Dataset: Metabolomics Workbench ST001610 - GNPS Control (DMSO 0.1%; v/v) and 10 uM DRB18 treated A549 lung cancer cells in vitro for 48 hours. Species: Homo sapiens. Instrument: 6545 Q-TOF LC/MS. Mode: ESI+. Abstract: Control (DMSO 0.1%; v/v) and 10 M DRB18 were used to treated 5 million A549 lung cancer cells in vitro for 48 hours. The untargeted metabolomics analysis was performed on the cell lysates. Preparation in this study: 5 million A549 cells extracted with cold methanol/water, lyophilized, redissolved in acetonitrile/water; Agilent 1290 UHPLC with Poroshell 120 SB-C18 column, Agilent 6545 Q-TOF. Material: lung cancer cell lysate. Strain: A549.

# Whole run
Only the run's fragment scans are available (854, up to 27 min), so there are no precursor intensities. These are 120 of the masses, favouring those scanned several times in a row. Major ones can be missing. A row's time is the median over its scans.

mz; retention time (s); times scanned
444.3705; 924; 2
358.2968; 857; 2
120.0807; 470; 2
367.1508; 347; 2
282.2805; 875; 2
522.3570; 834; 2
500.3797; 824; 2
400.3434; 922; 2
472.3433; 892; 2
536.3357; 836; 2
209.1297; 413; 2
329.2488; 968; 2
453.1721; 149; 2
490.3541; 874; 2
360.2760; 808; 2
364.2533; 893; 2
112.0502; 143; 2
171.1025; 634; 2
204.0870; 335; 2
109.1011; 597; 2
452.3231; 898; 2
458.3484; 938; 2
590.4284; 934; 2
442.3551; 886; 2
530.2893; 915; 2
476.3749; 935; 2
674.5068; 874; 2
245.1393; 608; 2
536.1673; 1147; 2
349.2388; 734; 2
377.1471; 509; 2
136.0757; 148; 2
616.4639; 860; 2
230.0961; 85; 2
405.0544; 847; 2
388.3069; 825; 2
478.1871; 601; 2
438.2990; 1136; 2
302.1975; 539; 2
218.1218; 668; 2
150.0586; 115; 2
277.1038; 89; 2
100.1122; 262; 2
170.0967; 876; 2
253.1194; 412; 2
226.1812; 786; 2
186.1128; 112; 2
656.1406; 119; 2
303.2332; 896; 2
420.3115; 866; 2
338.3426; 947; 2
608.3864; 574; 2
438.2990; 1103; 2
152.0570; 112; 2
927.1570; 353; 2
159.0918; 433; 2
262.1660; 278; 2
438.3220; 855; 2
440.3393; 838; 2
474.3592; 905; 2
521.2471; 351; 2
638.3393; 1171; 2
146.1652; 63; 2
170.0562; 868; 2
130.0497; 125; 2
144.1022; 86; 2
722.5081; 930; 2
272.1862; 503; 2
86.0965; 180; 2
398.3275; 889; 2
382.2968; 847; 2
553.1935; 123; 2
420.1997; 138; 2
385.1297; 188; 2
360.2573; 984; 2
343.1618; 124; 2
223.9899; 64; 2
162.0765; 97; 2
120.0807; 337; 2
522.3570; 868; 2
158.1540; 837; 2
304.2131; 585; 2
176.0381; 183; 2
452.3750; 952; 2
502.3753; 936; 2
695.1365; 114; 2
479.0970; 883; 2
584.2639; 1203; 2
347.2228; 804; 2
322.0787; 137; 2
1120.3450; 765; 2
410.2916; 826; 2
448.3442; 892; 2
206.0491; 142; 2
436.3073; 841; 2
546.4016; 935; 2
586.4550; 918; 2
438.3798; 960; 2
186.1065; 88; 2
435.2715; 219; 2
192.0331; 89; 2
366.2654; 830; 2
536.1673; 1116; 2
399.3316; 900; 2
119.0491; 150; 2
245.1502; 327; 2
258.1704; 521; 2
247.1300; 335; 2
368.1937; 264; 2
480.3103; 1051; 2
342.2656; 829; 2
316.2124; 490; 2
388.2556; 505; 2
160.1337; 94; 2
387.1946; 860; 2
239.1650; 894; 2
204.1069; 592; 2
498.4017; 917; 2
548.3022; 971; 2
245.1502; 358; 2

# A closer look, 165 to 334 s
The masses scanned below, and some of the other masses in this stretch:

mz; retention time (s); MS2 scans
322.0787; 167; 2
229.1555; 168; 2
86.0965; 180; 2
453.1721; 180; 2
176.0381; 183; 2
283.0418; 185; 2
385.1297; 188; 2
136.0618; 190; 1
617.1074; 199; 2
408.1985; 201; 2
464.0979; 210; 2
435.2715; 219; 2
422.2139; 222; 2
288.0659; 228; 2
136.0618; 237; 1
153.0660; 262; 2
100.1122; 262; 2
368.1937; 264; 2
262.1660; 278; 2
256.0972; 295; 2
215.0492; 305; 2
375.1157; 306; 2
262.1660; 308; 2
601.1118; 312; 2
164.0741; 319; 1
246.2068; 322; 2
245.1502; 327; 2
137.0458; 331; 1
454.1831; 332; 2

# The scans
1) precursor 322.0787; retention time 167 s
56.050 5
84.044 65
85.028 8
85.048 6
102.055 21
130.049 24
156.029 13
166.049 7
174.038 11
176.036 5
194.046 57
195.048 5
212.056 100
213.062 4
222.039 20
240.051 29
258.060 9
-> Likely formula C11H15NO10 ([M+H]+, ion C11H16NO10+). Confidence 0.99. Class: Carboxylic acids and derivatives.
Peak formulas, by exact mass: 56.050 C3H6N+ | 84.044 C4H6NO+ | 85.028 C4H5O2+ | 102.055 C4H8NO2+ | 130.049 C5H8NO3+ loss of C6H8O7 | 156.029 C6H6NO4+ loss of C5H10O6 | 166.049 C8H8NO3+ loss of C3H8O7 | 174.038 C6H8NO5+ loss of C5H8O5 | 212.056 C9H10NO5+ loss of C2H6O5 | 222.039 C10H8NO5+ | 240.051 C10H10NO6+ | 258.060 C10H12NO7+ loss of CH2O2 + H2O

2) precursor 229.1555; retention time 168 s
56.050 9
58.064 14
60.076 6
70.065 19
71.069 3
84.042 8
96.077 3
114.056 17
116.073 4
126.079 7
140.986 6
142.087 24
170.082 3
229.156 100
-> Likely formula C11H20N2O3 ([M+H]+, ion C11H21N2O3+). Confidence 0.79.
Peak formulas, by exact mass: 56.050 C3H6N+ loss of C8H15NO3 | 58.064 C3H8N+ loss of C8H13NO3 | 70.065 C4H8N+ loss of C7H13NO3 | 114.056 C5H8NO2+ loss of C6H13NO | 142.087 C7H12NO2+ loss of C4H9NO | 229.156 C11H21N2O3+ precursor

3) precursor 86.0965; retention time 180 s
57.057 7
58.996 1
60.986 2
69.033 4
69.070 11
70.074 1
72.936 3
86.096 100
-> Likely formula C5H11N ([M+H]+, ion C5H12N+). A better scan would help confirm this. Confidence 0.76.
Peak formulas, by exact mass: 69.070 C5H9+ loss of NH3 | 86.096 C5H12N+ precursor

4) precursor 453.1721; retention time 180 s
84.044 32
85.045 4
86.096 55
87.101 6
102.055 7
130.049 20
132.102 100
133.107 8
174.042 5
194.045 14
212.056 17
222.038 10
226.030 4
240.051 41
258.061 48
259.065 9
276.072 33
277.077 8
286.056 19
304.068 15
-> Ion formula probably C17H29N2O12+. Confidence 0.70. Class: Carboxylic acids and derivatives.
Peak formulas, by exact mass: 84.044 C4H6NO+ | 86.096 C5H12N+ | 102.055 C4H8NO2+ | 130.049 C5H8NO3+ | 132.102 C6H14NO2+ | 194.045 C9H8NO4+ | 212.056 C9H10NO5+ | 222.038 C10H8NO5+ | 240.051 C10H10NO6+ | 258.061 C10H12NO7+ loss of C7H17NO5 | 276.072 C10H14NO8+ loss of C7H15NO4 | 304.068 C11H14NO9+ loss of C6H15NO3

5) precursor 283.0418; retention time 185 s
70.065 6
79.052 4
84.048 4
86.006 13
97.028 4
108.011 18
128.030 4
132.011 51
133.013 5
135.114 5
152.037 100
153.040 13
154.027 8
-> Fragments with one fitting formula: 70.065 C4H8N+. Tentative formulas, best first: C8H15N2O5S2+, score 0.09. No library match.

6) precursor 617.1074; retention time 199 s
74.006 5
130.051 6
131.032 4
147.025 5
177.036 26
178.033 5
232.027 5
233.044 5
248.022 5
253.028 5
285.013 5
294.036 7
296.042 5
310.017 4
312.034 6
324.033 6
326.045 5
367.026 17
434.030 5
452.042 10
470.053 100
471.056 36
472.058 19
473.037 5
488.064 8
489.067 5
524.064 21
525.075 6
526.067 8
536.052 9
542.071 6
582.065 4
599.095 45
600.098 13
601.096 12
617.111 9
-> Level 4: C19H22F2N4O17 | [M+H]+.
Peak formulas, by exact mass: 177.036 C7H7F2O3+ | 232.027 C5H8F2NO7+ | 542.071 C17H18F2N3O15+ loss of C2H5NO2 | 582.065 C19H18F2N3O16+ loss of H2O + NH3 | 599.095 C19H21F2N4O16+ loss of H2O

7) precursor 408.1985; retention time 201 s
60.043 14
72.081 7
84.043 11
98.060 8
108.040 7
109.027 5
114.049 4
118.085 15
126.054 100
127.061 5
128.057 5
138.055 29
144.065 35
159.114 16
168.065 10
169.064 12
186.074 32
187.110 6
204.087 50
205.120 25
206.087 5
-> Likely formula C16H29N3O9 ([M+H]+, ion C16H30N3O9+). Confidence 0.97. Class: Organooxygen compounds.
Structure candidates for C16H29N3O9 [M+H]+, most likely first: CC(=O)NC1C(OCC(N)C(=O)NC(C(=O)O)C(C)C)OC(CO)C(O)C1O (in silico) 20% | something else 80%
Peak formulas, by exact mass: 72.081 C4H10N+ | 98.060 C5H8NO+ | 118.085 C5H12NO2+ | 126.054 C6H8NO2+ | 138.055 C7H8NO2+ | 144.065 C6H10NO3+ | 168.065 C8H10NO3+ | 169.064 C12H9O+ | 204.087 C8H14NO5+ | 205.120 C11H15N3O+•

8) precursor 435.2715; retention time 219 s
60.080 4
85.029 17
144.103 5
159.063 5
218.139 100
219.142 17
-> Composition C20H39N2O8+; not identified further. Confidence 0.98. Class: Fatty Acyls.
Peak formulas, by exact mass: 60.080 C3H10N+ | 85.029 C4H5O2+ | 144.103 C7H14NO2+ | 218.139 C10H20NO4+

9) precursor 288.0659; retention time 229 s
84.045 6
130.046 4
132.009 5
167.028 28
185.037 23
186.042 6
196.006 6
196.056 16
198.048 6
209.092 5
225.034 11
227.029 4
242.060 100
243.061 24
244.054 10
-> Likely formula C10H13N3O5S ([M+H]+, ion C10H14N3O5S+). Confidence 0.96. Class: Carboxylic acids and derivatives.
Structure candidates for C10H13N3O5S [M+H]+, most likely first: NC(CCc1nc(C(=O)NCC(=O)O)cs1)C(=O)O 34% | something else 66%
Peak formulas, by exact mass: 84.045 C4H6NO+ | 167.028 C7H7N2OS+ loss of C3H7NO4 | 185.037 C7H9N2O2S+ loss of C3H5NO3 | 196.006 C8H6NO3S+ loss of C2H8N2O2 | 209.092 C10H13N2O3+ loss of HNO2S | 225.034 C9H9N2O3S+ loss of CH5NO2 | 242.060 C9H12N3O3S+ loss of CH2O2

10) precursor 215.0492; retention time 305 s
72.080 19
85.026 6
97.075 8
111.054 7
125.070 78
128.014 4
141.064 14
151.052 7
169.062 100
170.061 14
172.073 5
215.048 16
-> Ion formula probably C8H11N2O3S+. This spectrum alone may not be enough to confirm it.

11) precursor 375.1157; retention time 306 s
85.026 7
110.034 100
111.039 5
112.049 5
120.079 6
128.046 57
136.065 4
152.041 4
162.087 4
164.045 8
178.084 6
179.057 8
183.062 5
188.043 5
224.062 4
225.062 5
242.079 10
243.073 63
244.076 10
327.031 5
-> Composition C13H19N4O9+; not identified further. Confidence 1.00. Class: Purine nucleosides.
Peak formulas, by exact mass: 120.079 C8H10N+ | 128.046 C4H6N3O2+ | 162.087 C5H12N3O3+ | 164.045 C7H6N3O2+ | 179.057 C7H7N4O2+ loss of C6H12O7 | 183.062 C4H11N2O6+ loss of C9H8N2O3 | 225.062 C8H9N4O4+ loss of C5H10O5 | 243.073 C8H11N4O5+ loss of C5H8O4

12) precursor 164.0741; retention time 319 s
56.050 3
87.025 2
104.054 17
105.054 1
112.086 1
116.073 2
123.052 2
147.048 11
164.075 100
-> Composition C6H14NO2S+; not identified further. Confidence 1.00. Class: Carboxylic acids and derivatives.
Peak formulas, by exact mass: 56.050 C3H6N+ loss of C3H8O2S | 104.054 C4H10NS+ loss of C2H4O2 | 147.048 C6H11O2S+ loss of NH3 | 164.075 C6H14NO2S+ precursor

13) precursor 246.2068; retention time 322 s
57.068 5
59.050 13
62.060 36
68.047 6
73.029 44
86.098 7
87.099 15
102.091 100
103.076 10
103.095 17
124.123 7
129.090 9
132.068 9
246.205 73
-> [M+H]+ of C13H27NO3; best candidate, uncertain: CC1(C)CC(OCCO)CC(C)(C)N1CCO. Confidence 0.70.
Structure candidates for C13H27NO3 [M+H]+, most likely first: CC1(C)CC(OCCO)CC(C)(C)N1CCO 70% | 1,3-bis(2-hydroxyethyl)-2,2,6,6-tetramethylpiperidin-4-ol, CC1(C)CC(O)C(CCO)C(C)(C)N1CCO 3% | something else 27%
Peak formulas, by exact mass: 59.050 C3H7O+ loss of C10H21NO2 | 62.060 C2H8NO+ loss of C11H20O2 | 73.029 C3H5O2+ loss of C10H23NO | 102.091 C5H12NO+ loss of C8H16O2 | 103.076 C5H11O2+ loss of C8H17NO | 129.090 C7H13O2+ loss of C6H15NO | 246.205 C13H28NO3+ precursor

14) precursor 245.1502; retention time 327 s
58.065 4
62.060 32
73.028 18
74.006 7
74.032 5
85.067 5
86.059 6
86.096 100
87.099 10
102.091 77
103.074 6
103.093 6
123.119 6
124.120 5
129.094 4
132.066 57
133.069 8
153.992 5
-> Likely formula C11H20N2O4 ([M+H]+, ion C11H21N2O4+). Confidence 0.79. Class: Carboxylic acids and derivatives. A better scan would help confirm this.
Structure candidates for C11H20N2O4 [M+H]+, most likely first: CC(C)CC(N)C(=O)N1CC(O)CC1C(=O)O 29% | isoleucyl-hydroxyproline, CCC(C)C(N)C(=O)N1CC(O)CC1C(=O)O 18% | 4-(2-amino-3-methylpentanoyl)morpholine-3-carboxylic acid, CCC(C)C(N)C(=O)N1CCOCC1C(=O)O 7% | something else 46%
Peak formulas, by exact mass: 58.065 C3H8N+ loss of C8H13NO4 | 62.060 C2H8NO+ loss of C9H13NO3 | 73.028 C3H5O2+ loss of C8H16N2O2 | 86.059 C4H8NO+ loss of C7H13NO3 | 86.096 C5H12N+ loss of C6H9NO4 | 102.091 C5H12NO+ loss of C6H9NO3

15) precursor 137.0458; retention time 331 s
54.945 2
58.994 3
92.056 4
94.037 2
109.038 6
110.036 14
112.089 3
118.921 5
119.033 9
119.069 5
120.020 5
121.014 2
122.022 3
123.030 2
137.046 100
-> Composition C5H5N4O+; not identified further.

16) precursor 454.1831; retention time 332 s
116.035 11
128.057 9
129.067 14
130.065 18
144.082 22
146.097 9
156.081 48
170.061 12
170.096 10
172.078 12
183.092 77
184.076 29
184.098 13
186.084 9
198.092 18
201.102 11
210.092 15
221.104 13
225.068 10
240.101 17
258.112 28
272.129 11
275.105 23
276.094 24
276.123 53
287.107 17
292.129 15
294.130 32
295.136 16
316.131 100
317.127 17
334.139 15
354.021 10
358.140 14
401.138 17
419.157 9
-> Likely formula C20H27N3O9 ([M+H]+, ion C20H28N3O9+). Confidence 0.93.
Peak formulas, by exact mass: 116.035 C4H6NO3+ | 130.065 C9H8N+ | 146.097 C10H12N+ | 156.081 C11H10N+ | 170.061 C11H8NO+ | 170.096 C12H12N+ | 183.092 C12H11N2+ | 184.076 C12H10NO+ | 184.098 C12H12N2+• | 198.092 C13H12NO+ | 201.102 C12H13N2O+ | 210.092 C14H12NO+ | 221.104 C12H15NO3+• | 240.101 C15H14NO2+ | 258.112 C15H16NO3+ loss of C5H12N2O6 | 272.129 C16H18NO3+ loss of C4H10N2O6 | 276.094 C10H16N2O7+• | 276.123 C15H18NO4+ loss of C5H10N2O5 | 287.107 C8H19N2O9+ loss of C12H9N | 292.129 C14H18N3O4+ loss of C6H10O5 | 316.131 C18H20O5+• | 317.127 C17H19NO5+• | 334.139 C16H20N3O5+ loss of C4H8O4 | 358.140 C18H20N3O5+

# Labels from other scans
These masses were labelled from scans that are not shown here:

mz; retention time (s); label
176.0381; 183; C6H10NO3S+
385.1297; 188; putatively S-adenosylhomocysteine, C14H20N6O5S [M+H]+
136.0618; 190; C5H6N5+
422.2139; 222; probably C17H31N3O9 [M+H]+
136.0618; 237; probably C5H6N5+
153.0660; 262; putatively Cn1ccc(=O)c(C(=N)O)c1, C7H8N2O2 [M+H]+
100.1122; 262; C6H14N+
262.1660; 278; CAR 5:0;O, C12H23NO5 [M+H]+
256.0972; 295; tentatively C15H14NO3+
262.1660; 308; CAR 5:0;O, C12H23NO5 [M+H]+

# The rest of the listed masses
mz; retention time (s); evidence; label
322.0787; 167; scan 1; probably C11H15NO10 [M+H]+
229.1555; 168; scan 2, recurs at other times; probably C11H20N2O3 [M+H]+ (perhaps background, or a peak's tail)
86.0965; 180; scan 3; probably C5H11N [M+H]+
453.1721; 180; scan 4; tentatively C17H29N2O12+
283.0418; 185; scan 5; unassigned
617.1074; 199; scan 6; probably C19H22F2N4O17 [M+H]+
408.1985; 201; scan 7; probably C16H29N3O9 [M+H]+
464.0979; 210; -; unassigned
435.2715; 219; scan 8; C20H39N2O8+
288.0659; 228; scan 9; probably C10H13N3O5S [M+H]+
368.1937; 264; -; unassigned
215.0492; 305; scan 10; tentatively C8H11N2O3S+
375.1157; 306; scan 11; C13H19N4O9+
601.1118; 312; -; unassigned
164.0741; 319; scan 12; C6H14NO2S+
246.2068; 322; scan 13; tentatively CC1(C)CC(OCCO)CC(C)(C)N1CCO, C13H27NO3 [M+H]+, usually a lab contaminant
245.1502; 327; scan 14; probably C11H20N2O4 [M+H]+
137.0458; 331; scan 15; probably C5H5N4O+
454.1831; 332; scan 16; probably C20H27N3O9 [M+H]+